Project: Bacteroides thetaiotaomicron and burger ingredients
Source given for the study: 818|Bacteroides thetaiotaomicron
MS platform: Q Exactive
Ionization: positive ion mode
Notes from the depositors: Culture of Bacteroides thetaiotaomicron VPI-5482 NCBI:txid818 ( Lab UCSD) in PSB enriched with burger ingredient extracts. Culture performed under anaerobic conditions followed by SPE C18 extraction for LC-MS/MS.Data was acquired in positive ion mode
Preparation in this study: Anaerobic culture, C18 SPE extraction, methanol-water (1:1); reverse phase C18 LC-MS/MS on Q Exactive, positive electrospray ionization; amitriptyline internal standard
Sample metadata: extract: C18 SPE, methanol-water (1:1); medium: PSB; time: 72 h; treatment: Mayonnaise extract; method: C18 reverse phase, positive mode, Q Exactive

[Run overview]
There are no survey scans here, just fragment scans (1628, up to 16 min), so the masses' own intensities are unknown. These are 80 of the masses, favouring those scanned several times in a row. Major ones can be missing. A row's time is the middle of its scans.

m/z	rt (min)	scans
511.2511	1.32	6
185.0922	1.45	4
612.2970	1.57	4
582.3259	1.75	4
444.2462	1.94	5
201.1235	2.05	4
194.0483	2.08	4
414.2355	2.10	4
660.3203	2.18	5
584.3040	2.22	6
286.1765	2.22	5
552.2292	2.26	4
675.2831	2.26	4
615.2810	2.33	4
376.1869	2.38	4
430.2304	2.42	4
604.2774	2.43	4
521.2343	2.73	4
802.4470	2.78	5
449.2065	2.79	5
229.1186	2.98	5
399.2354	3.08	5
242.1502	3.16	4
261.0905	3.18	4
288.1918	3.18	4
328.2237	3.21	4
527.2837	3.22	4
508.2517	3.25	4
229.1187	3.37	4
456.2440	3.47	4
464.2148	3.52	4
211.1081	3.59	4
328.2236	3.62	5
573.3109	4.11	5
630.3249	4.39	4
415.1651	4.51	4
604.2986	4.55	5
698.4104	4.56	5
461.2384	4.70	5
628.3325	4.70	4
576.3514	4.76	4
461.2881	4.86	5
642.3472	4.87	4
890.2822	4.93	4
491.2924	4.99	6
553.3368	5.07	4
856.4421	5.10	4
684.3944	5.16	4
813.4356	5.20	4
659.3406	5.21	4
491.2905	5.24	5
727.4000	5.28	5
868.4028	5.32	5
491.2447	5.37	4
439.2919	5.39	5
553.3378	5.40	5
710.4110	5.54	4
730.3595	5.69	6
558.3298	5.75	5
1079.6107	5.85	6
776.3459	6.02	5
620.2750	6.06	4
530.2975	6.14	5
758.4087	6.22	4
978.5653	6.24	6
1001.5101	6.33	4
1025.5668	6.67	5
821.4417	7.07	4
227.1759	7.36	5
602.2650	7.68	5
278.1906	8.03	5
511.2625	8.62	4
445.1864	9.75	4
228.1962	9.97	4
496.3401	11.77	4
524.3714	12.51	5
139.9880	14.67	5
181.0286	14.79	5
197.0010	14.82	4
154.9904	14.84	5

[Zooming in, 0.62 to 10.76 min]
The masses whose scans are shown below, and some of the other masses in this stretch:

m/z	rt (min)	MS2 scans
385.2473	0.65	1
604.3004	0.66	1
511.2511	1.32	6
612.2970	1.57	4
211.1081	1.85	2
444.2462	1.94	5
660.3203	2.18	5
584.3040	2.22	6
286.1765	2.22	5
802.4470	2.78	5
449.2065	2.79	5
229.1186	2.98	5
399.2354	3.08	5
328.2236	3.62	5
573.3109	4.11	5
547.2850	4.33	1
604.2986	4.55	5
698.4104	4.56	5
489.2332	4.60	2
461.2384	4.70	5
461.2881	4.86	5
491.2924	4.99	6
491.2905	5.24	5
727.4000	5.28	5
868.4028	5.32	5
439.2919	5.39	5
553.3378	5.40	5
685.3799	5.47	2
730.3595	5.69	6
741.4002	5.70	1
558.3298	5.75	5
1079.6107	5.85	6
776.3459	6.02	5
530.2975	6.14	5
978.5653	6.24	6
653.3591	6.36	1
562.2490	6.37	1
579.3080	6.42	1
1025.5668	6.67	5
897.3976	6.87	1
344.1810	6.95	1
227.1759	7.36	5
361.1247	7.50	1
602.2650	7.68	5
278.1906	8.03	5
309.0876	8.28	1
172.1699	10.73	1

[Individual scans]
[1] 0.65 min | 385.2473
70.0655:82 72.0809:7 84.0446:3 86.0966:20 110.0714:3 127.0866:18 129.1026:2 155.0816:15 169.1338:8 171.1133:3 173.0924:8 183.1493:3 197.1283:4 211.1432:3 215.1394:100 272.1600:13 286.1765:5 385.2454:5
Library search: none. Candidate ion formulas, none certain: C23H33N2O3+ 0.52. If right, neutral C23H32N2O3, [M+H]+. Under C23H33N2O3+: fragments: 215.1394 C10H19N2O3+, 197.1283 C10H17N2O2+, 173.0924 C7H13N2O3+, 169.1338 C9H17N2O+, 155.0816 C7H11N2O2+, 127.0866 C6H11N2O+, 86.0966 C5H12N+, 72.0809 C4H10N+, 70.0655 C4H8N+.

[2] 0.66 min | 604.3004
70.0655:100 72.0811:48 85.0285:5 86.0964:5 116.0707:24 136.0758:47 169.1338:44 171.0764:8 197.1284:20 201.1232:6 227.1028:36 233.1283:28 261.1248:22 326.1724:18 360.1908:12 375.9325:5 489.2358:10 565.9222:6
Tentatively beta-casochemotide-1, CC(C)C(NC(=O)C1CCCN1C(=O)C(N)Cc1ccc(O)cc1)C(=O)NC(CCC(=O)O)C(=O)N1CCCC1C(=O)O or a related isomer (C29H41N5O9, [M+H]+). Estimated probability 0.53. Class: Polypeptides.
Ranked candidates for C29H41N5O9 [M+H]+: 44% beta-casochemotide-1, CC(C)C(NC(=O)C1CCCN1C(=O)C(N)Cc1ccc(O)cc1)C(=O)NC(CCC(=O)O)C(=O)N1CCCC1C(=O)O; 56% none of these
Assigned peaks: 70.0655 C4H8N+; 72.0811 C4H10N+; 85.0285 C4H5O2+; 86.0964 C5H12N+; 116.0707 C5H10NO2+; 136.0758 C8H10NO+; 169.1338 C9H17N2O+; 171.0764 C7H11N2O3+; 197.1284 C10H17N2O2+; 201.1232 C9H17N2O3+; 227.1028 C10H15N2O4+; 233.1283 C13H17N2O2+; 360.1908 C19H26N3O4+; 489.2358 C24H33N4O7+

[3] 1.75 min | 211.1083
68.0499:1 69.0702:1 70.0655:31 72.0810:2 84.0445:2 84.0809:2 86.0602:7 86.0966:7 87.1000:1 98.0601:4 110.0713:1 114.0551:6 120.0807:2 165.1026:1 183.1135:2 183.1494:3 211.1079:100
Tentatively Cyclic-Pro-hyp, O=C1C2CC(O)CN2C(=O)C2CCCN12 or a related isomer (C10H14N2O3, [M+H]+). Estimated probability 0.56. Class: Carboxylic acids and derivatives.
Assigned peaks: 70.0655 C4H8N+; 72.0810 C4H10N+; 84.0445 C4H6NO+; 84.0809 C5H10N+; 86.0602 C4H8NO+; 86.0966 C5H12N+; 98.0601 C5H8NO+; 114.0551 C5H8NO2+ (C5H7NO lost); 120.0807 C8H10N+ (C2H5NO3 lost); 183.1135 C9H15N2O2+ (CO lost); 211.1079 precursor

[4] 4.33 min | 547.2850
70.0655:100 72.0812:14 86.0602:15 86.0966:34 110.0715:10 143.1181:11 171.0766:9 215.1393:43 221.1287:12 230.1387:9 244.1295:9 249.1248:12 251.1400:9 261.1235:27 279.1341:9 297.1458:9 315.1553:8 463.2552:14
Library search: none. No confident formula. By mass alone: 171.0766 C7H11N2O3+, 143.1181 C7H15N2O+, 110.0715 C5H8N3+, 86.0966 C5H12N+, 86.0602 C4H8NO+, 72.0812 C4H10N+, 70.0655 C4H8N+. Commonly read as 86.0966 (leucine or isoleucine immonium), 70.0655 (proline immonium), though other structures fit.

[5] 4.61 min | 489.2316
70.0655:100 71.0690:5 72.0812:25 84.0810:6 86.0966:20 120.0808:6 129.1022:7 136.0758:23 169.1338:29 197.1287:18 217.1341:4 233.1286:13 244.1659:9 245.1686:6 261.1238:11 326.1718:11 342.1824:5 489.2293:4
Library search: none. No confident formula. By mass alone: 169.1338 C9H17N2O+, 136.0758 C8H10NO+, 129.1022 C6H13N2O+, 120.0808 C8H10N+, 86.0966 C5H12N+, 84.0810 C5H10N+, 72.0812 C4H10N+, 70.0655 C4H8N+. Commonly read as 136.0758 (tyrosine immonium), 86.0966 (leucine or isoleucine immonium), 70.0655 (proline immonium), though other structures fit.

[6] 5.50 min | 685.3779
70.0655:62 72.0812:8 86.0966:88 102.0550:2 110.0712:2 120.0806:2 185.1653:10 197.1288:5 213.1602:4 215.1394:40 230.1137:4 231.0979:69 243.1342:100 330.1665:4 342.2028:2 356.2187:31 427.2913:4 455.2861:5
Likely formula C31H52N6O11 ([M+H]+, ion C31H53N6O11+). Estimated probability 0.86. Class: Carboxylic acids and derivatives.
Assigned peaks: 70.0655 C4H8N+; 72.0812 C4H10N+; 86.0966 C5H12N+; 185.1653 C10H21N2O+; 197.1288 C10H17N2O2+; 213.1602 C11H21N2O2+; 215.1394 C10H19N2O3+; 230.1137 C9H16N3O4+; 231.0979 C9H15N2O5+; 243.1342 C11H19N2O4+; 356.2187 C17H30N3O5+

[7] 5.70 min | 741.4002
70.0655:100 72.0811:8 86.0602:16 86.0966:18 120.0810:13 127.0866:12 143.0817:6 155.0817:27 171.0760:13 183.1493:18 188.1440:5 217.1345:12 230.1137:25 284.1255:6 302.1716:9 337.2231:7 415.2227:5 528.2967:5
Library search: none. No confident formula. By mass alone: 171.0760 C7H11N2O3+, 155.0817 C7H11N2O2+, 143.0817 C6H11N2O2+, 127.0866 C6H11N2O+, 120.0810 C8H10N+, 86.0966 C5H12N+, 86.0602 C4H8NO+, 72.0811 C4H10N+, 70.0655 C4H8N+. Commonly read as 86.0966 (leucine or isoleucine immonium), 70.0655 (proline immonium), though other structures fit.

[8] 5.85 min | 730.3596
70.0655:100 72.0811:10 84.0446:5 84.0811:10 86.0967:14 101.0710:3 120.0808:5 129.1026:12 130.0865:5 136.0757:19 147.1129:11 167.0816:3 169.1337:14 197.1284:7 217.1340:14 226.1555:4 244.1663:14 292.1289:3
Composition C35H52N7O8S+; not identified further. Estimated probability 0.95. Class: Polypeptides. This scan alone may not settle the call.
Assigned peaks: 70.0655 C4H8N+; 72.0811 C4H10N+; 84.0446 C4H6NO+; 84.0811 C5H10N+; 86.0967 C5H12N+; 120.0808 C8H10N+; 129.1026 C6H13N2O+; 130.0865 C6H12NO2+; 136.0757 C8H10NO+; 147.1129 C6H15N2O2+; 169.1337 C9H17N2O+; 197.1284 C10H17N2O2+; 217.1340 C13H17N2O+; 226.1555 C11H20N3O2+; 244.1663 C11H22N3O3+

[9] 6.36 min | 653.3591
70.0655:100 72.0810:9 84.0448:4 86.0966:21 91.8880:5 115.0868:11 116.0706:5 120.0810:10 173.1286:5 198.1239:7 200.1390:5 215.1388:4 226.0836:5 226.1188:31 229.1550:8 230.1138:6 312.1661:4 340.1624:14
Likely formula C29H48N8O9 ([M+H]+, ion C29H49N8O9+). Estimated probability 0.87.
Assigned peaks: 70.0655 C4H8N+; 72.0810 C4H10N+; 84.0448 C4H6NO+; 86.0966 C5H12N+; 115.0868 C5H11N2O+; 116.0706 C5H10NO2+; 120.0810 C8H10N+; 173.1286 C8H17N2O2+; 198.1239 C9H16N3O2+; 200.1390 C9H18N3O2+; 226.0836 C10H8N7+; 226.1188 C10H16N3O3+; 229.1550 C11H21N2O3+; 230.1138 C9H16N3O4+; 340.1624 C14H22N5O5+

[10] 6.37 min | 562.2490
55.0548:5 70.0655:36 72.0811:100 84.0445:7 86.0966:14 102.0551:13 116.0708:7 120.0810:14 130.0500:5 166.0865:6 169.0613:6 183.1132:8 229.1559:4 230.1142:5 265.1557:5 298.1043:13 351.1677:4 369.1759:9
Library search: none. No confident formula. By mass alone: 169.0613 C7H9N2O3+, 130.0500 C5H8NO3+, 120.0810 C8H10N+, 116.0708 C5H10NO2+, 102.0551 C4H8NO2+, 86.0966 C5H12N+, 84.0445 C4H6NO+, 72.0811 C4H10N+, 70.0655 C4H8N+. Commonly read as 70.0655 (proline immonium), though other structures fit.

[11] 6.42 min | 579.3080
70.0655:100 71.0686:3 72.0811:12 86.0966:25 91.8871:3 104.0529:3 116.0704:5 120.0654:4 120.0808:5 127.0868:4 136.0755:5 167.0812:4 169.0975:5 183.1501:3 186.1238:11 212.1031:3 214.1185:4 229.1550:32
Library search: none. No confident formula. By mass alone: 169.0975 C8H13N2O2+, 136.0755 C8H10NO+, 120.0808 C8H10N+, 86.0966 C5H12N+, 72.0811 C4H10N+, 70.0655 C4H8N+. Commonly read as 86.0966 (leucine or isoleucine immonium), 70.0655 (proline immonium), though other structures fit.

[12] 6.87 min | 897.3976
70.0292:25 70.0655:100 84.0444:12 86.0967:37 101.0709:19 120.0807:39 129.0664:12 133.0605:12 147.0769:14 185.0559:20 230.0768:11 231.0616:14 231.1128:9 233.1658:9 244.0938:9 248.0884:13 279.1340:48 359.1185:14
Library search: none. No confident formula. By mass alone: 147.0769 C5H11N2O3+, 129.0664 C5H9N2O2+, 120.0807 C8H10N+, 101.0709 C4H9N2O+, 86.0967 C5H12N+, 84.0444 C4H6NO+, 70.0655 C4H8N+, 70.0292 C3H4NO+. Commonly read as 120.0807 (phenylalanine immonium), 86.0967 (leucine or isoleucine immonium), 70.0655 (proline immonium), though other structures fit.

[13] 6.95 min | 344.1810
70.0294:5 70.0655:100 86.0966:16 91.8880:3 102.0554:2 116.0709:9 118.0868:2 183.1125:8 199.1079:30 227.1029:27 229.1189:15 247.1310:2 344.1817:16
Tentatively Pro-Glu-Val, CC(C)C(NC(=O)C(CCC(=O)O)NC(=O)C1CCCN1)C(=O)O or a related isomer (C15H25N3O6, [M+H]+). Estimated probability 0.53.
Ranked candidates for C15H25N3O6 [M+H]+: 44% Pro-Glu-Val, CC(C)C(NC(=O)C(CCC(=O)O)NC(=O)C1CCCN1)C(=O)O; 56% none of these
Assigned peaks: 70.0294 C3H4NO+; 70.0655 C4H8N+; 86.0966 C5H12N+; 116.0709 C5H10NO2+; 183.1125 C9H15N2O2+; 199.1079 C9H15N2O3+; 227.1029 C10H15N2O4+; 229.1189 C10H17N2O4+; 344.1817 precursor

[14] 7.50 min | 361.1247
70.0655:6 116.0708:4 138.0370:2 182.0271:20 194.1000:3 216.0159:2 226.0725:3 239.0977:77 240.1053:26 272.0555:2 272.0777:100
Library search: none. Candidate ion formulas, none certain: C15H25N2O4S2+ 0.15. By mass alone: 70.0655 C4H8N+.

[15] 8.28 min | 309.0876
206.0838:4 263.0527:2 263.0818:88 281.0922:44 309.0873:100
[M+H]+ of C17H12N2O4, probably Flazin, O=C(O)c1cc2c([nH]c3ccccc32)c(-c2ccc(CO)o2)n1. Estimated probability 0.76.
Ranked candidates for C17H12N2O4 [M+H]+: 76% Flazin, O=C(O)c1cc2c([nH]c3ccccc32)c(-c2ccc(CO)o2)n1; 24% none of these
Assigned peaks: 263.0818 C16H11N2O2+ (CH2O2 lost); 281.0922 C16H13N2O3+ (CO lost); 309.0873 precursor

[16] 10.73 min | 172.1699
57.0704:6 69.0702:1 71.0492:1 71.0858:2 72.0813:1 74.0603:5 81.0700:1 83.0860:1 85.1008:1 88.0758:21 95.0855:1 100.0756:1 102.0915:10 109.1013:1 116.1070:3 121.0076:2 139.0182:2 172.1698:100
[M+H]+ of C10H21NO, probably Decanamide, CCCCCCCCCC(N)=O. Estimated probability 0.73. Class: Fatty Acyls.
Ranked candidates for C10H21NO [M+H]+: 73% Decanamide, CCCCCCCCCC(N)=O; 27% none of these
Assigned peaks: 57.0704 C4H9+; 69.0702 C5H9+; 71.0858 C5H11+; 74.0603 C3H8NO+ (C7H14 lost); 88.0758 C4H10NO+ (C6H12 lost); 95.0855 C7H11+; 100.0756 C5H10NO+ (C5H12 lost); 102.0915 C5H12NO+ (C5H10 lost); 116.1070 C6H14NO+ (C4H8 lost); 172.1698 precursor

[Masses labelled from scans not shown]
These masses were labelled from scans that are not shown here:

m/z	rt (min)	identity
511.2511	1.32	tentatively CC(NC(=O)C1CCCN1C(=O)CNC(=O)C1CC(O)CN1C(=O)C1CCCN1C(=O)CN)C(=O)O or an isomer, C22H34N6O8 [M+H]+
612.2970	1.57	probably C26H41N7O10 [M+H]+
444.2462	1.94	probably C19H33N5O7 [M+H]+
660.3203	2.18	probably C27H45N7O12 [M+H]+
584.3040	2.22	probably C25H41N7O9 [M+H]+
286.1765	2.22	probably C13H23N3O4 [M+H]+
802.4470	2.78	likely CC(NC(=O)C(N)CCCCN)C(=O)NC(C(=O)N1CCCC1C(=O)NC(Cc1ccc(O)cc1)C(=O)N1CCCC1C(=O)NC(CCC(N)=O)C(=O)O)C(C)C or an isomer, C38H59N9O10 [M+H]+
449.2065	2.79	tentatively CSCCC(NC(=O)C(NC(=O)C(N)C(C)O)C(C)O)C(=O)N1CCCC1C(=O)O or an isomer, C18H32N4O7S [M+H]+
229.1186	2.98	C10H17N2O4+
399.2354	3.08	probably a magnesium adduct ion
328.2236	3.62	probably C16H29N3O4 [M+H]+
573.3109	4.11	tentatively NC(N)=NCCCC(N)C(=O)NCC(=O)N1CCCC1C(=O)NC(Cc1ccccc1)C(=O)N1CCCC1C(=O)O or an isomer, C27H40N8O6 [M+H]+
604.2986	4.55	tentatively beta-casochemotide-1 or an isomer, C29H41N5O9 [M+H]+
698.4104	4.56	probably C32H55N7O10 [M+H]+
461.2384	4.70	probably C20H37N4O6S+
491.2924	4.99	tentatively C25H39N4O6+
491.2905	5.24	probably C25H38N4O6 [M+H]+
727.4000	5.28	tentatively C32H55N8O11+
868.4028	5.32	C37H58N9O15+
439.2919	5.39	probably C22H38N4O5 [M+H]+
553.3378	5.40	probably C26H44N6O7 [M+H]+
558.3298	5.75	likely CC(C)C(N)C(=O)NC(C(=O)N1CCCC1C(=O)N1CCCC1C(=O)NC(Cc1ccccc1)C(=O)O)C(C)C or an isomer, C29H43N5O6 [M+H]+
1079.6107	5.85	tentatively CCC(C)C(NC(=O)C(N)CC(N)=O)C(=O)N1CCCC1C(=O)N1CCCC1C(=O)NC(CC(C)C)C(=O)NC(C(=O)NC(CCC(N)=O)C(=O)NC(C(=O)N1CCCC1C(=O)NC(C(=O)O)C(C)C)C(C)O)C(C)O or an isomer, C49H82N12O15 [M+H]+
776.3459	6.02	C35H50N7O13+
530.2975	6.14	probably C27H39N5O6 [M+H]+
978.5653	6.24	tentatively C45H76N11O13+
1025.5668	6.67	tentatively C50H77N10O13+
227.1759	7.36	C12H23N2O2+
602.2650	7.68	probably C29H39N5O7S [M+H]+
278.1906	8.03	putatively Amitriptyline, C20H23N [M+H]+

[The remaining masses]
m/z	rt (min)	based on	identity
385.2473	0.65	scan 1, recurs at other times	unlabelled (perhaps background, or a peak's tail)
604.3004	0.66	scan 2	tentatively beta-casochemotide-1 or an isomer, C29H41N5O9 [M+H]+
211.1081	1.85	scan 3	tentatively Cyclic-Pro-hyp or an isomer, C10H14N2O3 [M+H]+
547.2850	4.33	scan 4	unlabelled
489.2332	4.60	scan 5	unlabelled
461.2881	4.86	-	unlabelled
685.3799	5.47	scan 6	probably C31H52N6O11 [M+H]+
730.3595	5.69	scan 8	probably C35H52N7O8S+
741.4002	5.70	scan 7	unlabelled
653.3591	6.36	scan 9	probably C29H48N8O9 [M+H]+
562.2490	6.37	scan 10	unlabelled
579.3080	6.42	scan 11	unlabelled
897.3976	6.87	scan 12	unlabelled
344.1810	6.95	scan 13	tentatively Pro-Glu-Val or an isomer, C15H25N3O6 [M+H]+
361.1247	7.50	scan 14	unlabelled
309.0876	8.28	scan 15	likely Flazin, C17H12N2O4 [M+H]+
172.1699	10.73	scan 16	likely Decanamide, C10H21NO [M+H]+